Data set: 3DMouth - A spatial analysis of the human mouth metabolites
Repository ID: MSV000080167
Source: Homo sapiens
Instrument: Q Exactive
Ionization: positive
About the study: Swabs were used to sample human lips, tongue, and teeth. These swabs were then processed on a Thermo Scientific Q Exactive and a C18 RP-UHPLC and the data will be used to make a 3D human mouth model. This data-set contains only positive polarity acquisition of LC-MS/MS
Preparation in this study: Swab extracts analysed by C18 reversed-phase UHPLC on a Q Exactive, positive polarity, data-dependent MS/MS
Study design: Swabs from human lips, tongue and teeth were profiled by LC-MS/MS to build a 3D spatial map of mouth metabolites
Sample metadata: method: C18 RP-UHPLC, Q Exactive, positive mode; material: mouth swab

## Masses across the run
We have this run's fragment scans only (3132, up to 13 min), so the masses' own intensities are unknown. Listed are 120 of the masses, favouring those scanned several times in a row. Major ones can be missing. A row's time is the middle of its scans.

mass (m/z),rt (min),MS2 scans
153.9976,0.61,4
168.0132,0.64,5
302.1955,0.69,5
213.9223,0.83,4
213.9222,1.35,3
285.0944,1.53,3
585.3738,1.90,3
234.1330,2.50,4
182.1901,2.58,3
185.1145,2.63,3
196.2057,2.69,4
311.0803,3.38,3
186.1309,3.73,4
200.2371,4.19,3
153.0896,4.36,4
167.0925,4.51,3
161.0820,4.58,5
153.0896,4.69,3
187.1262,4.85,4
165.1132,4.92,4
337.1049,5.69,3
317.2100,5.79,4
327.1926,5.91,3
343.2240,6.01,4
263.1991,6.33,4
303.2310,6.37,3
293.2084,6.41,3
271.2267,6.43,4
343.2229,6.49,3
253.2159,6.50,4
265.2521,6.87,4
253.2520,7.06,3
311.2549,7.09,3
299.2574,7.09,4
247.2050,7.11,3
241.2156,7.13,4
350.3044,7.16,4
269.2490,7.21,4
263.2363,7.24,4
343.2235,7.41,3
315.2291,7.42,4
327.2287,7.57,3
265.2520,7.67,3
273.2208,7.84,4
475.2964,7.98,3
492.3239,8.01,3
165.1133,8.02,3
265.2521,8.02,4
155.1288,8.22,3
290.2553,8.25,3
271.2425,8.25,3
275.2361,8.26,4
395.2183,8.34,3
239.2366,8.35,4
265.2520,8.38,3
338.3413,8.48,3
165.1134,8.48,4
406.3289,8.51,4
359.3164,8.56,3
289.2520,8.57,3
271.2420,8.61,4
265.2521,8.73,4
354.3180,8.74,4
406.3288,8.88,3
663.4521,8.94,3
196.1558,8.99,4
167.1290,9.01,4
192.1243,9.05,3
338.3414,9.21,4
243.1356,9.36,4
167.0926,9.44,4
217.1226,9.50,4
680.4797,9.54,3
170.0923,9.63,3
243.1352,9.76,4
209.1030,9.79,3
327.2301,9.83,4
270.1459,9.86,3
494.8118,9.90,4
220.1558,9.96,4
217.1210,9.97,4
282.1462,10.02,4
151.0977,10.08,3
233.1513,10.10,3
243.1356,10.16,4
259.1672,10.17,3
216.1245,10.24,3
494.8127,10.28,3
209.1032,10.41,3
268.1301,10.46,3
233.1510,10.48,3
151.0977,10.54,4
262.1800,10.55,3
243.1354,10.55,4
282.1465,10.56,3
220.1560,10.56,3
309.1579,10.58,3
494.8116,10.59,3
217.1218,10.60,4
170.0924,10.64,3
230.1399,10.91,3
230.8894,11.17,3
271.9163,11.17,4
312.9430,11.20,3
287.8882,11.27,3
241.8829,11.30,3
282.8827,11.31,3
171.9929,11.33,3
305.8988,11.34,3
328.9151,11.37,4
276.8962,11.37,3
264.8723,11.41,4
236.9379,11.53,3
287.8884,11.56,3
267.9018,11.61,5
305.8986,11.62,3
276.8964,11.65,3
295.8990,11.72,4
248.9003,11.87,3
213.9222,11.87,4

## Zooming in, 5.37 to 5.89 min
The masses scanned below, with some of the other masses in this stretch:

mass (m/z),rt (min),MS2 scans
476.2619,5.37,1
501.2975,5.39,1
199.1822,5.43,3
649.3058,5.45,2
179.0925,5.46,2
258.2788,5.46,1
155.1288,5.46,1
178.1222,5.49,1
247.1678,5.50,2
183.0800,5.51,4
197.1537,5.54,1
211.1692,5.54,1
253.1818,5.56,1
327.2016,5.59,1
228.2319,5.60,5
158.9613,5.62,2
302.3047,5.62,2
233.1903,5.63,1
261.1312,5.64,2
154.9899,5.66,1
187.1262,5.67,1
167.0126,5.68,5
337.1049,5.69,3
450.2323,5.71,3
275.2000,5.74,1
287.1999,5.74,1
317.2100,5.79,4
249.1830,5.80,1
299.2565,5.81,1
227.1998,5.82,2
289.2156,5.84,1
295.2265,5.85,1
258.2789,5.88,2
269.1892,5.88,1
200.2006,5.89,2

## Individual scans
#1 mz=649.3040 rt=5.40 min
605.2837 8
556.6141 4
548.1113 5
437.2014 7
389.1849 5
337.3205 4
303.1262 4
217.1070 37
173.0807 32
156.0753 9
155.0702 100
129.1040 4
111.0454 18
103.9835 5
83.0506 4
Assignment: Best ion formula, uncertain: C30H49O15+. Another ion of the same compound would help confirm this. (p = 0.75).
Assigned peaks: m/z 111.0454 C6H7O2+ | m/z 155.0702 C8H11O3+ | m/z 173.0807 C8H13O4+ | m/z 217.1070 C10H17O5+ | m/z 605.2837 C28H45O14+ (loss of C2H4O)

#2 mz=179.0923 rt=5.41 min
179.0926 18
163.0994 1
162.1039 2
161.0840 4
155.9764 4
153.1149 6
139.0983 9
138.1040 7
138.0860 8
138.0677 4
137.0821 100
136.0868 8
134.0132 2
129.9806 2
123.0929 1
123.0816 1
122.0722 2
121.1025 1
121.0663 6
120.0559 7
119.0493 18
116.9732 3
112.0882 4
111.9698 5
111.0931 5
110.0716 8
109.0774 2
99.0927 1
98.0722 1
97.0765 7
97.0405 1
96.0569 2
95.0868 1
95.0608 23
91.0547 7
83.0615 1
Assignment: C8H11N4O+; most likely C8H10N4O as [M+H]+. No structure assigned. (p = 0.81).
Assigned peaks: m/z 95.0608 C5H7N2+ (loss of C3H4N2O) | m/z 97.0765 C5H9N2+ (loss of C3H2N2O) | m/z 110.0716 C5H8N3+ (loss of C3H3NO) | m/z 111.0931 C6H11N2+ (loss of C2N2O) | m/z 112.0882 C5H10N3+ (loss of C3HNO) | m/z 120.0559 C6H6N3+ (loss of C2H5NO) | m/z 136.0868 C7H10N3+ (loss of HNCO) | m/z 137.0821 C6H9N4+ (loss of C2H2O) | m/z 138.0677 C6H8N3O+ (loss of C2H3N) | m/z 179.0926 C8H11N4O+ precursor

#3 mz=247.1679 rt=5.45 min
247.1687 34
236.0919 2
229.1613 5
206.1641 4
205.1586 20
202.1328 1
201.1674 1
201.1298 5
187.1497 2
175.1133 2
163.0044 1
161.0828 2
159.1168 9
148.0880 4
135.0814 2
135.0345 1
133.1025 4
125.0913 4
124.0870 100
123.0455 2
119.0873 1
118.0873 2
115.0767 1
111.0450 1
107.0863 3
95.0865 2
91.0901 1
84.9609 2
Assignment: The ion at 124.0870 would be the monomer if this is a proton-bound dimer. Losses from the precursor: C2H2O to 205.1586. Fragments with one fitting formula: 159.1168 C12H15+, 124.0870 C6H10N3+.

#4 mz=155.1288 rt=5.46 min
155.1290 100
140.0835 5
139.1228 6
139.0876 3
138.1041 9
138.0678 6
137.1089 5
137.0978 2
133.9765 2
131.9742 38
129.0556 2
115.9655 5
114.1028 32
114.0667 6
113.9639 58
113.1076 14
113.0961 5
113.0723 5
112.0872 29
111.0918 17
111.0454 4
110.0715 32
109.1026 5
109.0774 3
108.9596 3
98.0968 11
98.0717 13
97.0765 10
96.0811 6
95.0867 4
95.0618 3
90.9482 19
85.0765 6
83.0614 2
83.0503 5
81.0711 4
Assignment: Ion formula C7H15N4+; adduct and structure open. (p = 0.98).
Assigned peaks: m/z 85.0765 C4H9N2+ (loss of C3H6N2) | m/z 95.0618 C5H7N2+ (loss of C2H8N2) | m/z 96.0811 C6H10N+ (loss of CH5N3) | m/z 97.0765 C5H9N2+ (loss of C2H6N2) | m/z 98.0717 C4H8N3+ (loss of C3H7N) | m/z 98.0968 C6H12N+ (loss of CH3N3) | m/z 109.0774 C6H9N2+ (loss of CH6N2) | m/z 110.0715 C5H8N3+ (loss of C2H7N) | m/z 111.0918 C6H11N2+ (loss of CH4N2) | m/z 112.0872 C5H10N3+ (loss of C2H5N) | m/z 113.1076 C6H13N2+ (loss of CH2N2) | m/z 114.1028 C5H12N3+ (loss of C2H3N) | m/z 138.1041 C7H12N3+ (loss of NH3) | m/z 155.1290 C7H15N4+ precursor

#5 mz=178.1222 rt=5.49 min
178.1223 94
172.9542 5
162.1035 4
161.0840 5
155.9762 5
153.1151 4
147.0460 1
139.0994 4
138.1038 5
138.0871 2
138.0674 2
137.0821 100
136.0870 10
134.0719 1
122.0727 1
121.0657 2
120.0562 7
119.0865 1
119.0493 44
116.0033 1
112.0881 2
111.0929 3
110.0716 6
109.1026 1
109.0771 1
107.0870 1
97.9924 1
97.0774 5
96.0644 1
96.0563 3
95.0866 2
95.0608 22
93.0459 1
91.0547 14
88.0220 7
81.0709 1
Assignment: Ion formula C11H16NO+; adduct and structure open. This scan alone may not settle the call.

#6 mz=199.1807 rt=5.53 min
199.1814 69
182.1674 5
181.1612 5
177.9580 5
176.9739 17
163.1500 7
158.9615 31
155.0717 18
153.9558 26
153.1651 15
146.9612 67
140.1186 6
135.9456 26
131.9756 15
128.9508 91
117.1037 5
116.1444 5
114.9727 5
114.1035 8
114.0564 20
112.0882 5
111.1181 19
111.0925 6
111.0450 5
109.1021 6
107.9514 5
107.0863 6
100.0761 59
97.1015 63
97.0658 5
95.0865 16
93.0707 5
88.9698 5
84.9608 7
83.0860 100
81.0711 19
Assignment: Best ion formula, uncertain: C11H23N2O+. The call may need more than this one scan.

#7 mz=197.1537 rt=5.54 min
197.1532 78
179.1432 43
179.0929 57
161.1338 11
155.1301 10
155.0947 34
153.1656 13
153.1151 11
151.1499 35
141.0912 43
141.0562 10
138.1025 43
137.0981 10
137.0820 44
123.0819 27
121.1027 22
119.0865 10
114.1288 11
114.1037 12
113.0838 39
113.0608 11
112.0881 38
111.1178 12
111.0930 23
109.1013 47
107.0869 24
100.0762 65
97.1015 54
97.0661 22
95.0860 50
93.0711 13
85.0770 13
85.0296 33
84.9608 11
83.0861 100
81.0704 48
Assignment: Best ion formula, uncertain: C12H21O2+. (p = 0.64).
Assigned peaks: m/z 81.0704 C6H9+ | m/z 83.0861 C6H11+ | m/z 85.0296 C4H5O2+ | m/z 93.0711 C7H9+ | m/z 95.0860 C7H11+ | m/z 97.0661 C6H9O+ | m/z 97.1015 C7H13+ | m/z 107.0869 C8H11+ (loss of C4H10O2) | m/z 109.1013 C8H13+ (loss of C4H8O2) | m/z 111.1178 C8H15+ (loss of C4H6O2) | m/z 113.0608 C6H9O2+ (loss of C6H12) | m/z 119.0865 C9H11+ | m/z 121.1027 C9H13+ (loss of C3H8O2) | m/z 123.0819 C8H11O+ (loss of C4H10O) | m/z 141.0912 C8H13O2+ (loss of C4H8) | m/z 161.1338 C12H17+ (loss of 2 H2O) | m/z 179.1432 C12H19O+ (loss of H2O) | m/z 197.1532 C12H21O2+ precursor

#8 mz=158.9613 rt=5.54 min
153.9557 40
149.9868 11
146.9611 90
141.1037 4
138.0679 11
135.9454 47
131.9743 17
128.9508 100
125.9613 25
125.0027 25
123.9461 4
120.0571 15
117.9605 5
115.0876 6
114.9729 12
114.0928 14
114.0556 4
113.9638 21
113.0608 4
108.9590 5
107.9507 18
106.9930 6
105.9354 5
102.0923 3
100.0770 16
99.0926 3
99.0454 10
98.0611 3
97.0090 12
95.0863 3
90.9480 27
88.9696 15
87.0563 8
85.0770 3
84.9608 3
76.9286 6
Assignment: Likely salt cluster ion. (p = 0.80)

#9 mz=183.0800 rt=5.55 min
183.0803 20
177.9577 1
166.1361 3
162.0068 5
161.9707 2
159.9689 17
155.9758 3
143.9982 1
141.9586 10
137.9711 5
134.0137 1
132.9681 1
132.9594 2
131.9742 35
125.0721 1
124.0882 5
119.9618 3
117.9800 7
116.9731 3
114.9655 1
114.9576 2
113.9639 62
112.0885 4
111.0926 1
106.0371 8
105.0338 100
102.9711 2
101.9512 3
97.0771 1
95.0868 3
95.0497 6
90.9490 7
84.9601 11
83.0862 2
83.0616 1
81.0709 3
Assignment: [M+H]+ of C13H10O: Benzophenone, O=C(c1ccccc1)c1ccccc1.

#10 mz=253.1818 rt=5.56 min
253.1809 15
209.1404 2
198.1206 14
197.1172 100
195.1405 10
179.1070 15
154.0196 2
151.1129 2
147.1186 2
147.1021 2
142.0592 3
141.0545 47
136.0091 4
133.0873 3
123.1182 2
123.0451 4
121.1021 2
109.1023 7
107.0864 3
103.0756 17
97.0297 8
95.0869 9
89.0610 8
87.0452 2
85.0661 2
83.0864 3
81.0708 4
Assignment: Best ion formula, uncertain: C15H25O3+. (p = 0.76).
Assigned peaks: m/z 95.0869 C7H11+ | m/z 97.0297 C5H5O2+ | m/z 103.0756 C5H11O2+ | m/z 109.1023 C8H13+ | m/z 123.0451 C7H7O2+ | m/z 141.0545 C7H9O3+ | m/z 179.1070 C11H15O2+ (loss of C4H10O) | m/z 197.1172 C11H17O3+ (loss of C4H8) | m/z 253.1809 C15H25O3+ precursor

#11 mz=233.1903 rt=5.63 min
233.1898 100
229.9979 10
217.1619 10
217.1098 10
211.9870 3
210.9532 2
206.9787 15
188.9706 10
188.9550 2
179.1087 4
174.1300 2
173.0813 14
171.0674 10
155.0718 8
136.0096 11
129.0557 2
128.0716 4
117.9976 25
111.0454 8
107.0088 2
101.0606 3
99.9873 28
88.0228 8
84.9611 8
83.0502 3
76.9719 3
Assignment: Fragments with one fitting formula: 83.0502 C5H7O+.

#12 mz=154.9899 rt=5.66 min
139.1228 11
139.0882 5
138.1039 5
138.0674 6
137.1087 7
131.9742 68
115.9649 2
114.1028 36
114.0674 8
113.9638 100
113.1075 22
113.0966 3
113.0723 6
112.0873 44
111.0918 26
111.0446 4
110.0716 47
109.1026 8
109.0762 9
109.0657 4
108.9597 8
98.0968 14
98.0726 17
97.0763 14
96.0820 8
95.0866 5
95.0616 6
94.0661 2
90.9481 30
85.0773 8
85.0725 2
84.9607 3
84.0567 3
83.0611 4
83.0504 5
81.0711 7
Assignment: Likely iron adduct ion: FeC4H7N2O+. (p = 0.95)

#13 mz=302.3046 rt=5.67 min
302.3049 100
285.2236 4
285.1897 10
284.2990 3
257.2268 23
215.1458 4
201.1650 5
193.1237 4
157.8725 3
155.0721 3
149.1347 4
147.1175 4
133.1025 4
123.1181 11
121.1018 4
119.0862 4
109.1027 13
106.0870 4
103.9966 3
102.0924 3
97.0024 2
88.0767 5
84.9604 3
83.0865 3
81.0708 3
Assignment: Fragments with one fitting formula: 106.0870 C4H12NO2+, 102.0924 C5H12NO+, 88.0767 C4H10NO+, 83.0865 C6H11+, 81.0708 C6H9+.

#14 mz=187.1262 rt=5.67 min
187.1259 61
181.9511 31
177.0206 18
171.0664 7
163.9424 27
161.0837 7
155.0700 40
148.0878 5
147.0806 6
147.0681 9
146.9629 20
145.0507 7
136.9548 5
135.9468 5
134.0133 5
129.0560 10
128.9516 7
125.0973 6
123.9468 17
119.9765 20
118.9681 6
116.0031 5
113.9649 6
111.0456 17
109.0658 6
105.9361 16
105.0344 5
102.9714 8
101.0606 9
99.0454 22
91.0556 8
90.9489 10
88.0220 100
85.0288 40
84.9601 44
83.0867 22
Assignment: Best ion formula, uncertain: C9H19N2S+. The call may need more than this one scan. Some main peaks are unassigned, so the spectrum may be mixed.

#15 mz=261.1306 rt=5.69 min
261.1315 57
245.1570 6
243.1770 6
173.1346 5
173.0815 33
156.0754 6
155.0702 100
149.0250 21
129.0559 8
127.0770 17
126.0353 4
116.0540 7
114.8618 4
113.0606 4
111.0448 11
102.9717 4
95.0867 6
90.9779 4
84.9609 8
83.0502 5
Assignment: Likely magnesium adduct ion: MgC12H19N3O2+. (p = 0.65)

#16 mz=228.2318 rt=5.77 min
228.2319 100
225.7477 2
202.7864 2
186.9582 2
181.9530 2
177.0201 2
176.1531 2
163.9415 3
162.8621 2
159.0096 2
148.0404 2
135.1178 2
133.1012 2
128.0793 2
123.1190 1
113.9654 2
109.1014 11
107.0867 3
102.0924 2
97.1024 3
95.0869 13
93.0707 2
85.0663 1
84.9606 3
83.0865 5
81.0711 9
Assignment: Best ion formula, uncertain: C14H30NO+. This scan alone may not settle the call. (p = 0.81).
Assigned peaks: m/z 81.0711 C6H9+ | m/z 83.0865 C6H11+ | m/z 93.0707 C7H9+ | m/z 95.0869 C7H11+ | m/z 97.1024 C7H13+ | m/z 102.0924 C5H12NO+ | m/z 107.0867 C8H11+ | m/z 109.1014 C8H13+ | m/z 228.2319 C14H30NO+ precursor

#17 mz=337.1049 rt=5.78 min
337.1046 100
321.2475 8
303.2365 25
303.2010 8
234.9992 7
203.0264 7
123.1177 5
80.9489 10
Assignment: Best ion formula, uncertain: C18H18NaO5+. Another ion of the same compound would help confirm this.

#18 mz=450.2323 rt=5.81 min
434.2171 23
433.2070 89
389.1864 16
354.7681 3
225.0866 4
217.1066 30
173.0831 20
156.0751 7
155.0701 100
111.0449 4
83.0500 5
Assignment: [2M+NH4]+ of C10H16O5; best candidate, uncertain: Lactone G (AA-DEG), O=C1CCCCC(=O)OCCOCCO1. Another ion of the same compound would help confirm this. (p = 0.58).
Assigned peaks: m/z 83.0500 C5H7O+ | m/z 111.0449 C6H7O2+ | m/z 155.0701 C8H11O3+ | m/z 433.2070 C20H33O10+ (loss of NH3) | m/z 434.2171 C20H34O10+•

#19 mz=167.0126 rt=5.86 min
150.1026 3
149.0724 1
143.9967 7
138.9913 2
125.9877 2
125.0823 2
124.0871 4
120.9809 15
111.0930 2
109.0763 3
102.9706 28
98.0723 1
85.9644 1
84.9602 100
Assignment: Likely inorganic or metal-containing ion. (p = 0.80)

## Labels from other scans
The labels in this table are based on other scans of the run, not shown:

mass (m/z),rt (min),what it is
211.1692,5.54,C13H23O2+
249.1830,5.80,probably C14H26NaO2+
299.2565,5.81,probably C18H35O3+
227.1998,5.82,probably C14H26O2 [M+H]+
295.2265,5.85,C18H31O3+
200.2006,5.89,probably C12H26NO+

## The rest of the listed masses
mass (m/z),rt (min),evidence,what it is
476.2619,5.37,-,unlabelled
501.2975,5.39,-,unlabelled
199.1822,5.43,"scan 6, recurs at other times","tentatively C11H23N2O+ (perhaps background, or a peak's tail)"
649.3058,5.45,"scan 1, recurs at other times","tentatively C30H49O15+ (perhaps background, or a peak's tail)"
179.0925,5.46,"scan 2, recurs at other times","probably C8H10N4O [M+H]+ (perhaps background, or a peak's tail)"
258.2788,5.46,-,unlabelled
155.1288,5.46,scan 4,C7H15N4+
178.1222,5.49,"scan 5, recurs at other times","probably C11H16NO+ (perhaps background, or a peak's tail)"
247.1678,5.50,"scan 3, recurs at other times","unlabelled (perhaps background, or a peak's tail)"
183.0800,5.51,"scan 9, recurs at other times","likely Benzophenone, C13H10O [M+H]+, usually a lab contaminant (perhaps background, or a peak's tail)"
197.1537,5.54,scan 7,tentatively C12H21O2+
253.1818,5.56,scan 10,tentatively C15H25O3+
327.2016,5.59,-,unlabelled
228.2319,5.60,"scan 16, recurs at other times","tentatively C14H30NO+ (perhaps background, or a peak's tail)"
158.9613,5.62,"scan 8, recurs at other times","probably a salt cluster ion (perhaps background, or a peak's tail)"
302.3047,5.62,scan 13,unlabelled
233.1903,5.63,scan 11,unlabelled
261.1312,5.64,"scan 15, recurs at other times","probably a magnesium adduct ion (perhaps background, or a peak's tail)"
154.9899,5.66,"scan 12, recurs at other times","probably an iron adduct ion (perhaps background, or a peak's tail)"
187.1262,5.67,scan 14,tentatively C9H19N2S+ (the spectrum may be mixed)
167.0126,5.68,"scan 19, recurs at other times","probably an inorganic or metal-containing ion (perhaps background, or a peak's tail)"
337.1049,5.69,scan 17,tentatively C18H18NaO5+
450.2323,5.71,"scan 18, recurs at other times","tentatively Lactone G (AA-DEG), C10H16O5 [2M+NH4]+, usually a lab contaminant (perhaps background, or a peak's tail)"
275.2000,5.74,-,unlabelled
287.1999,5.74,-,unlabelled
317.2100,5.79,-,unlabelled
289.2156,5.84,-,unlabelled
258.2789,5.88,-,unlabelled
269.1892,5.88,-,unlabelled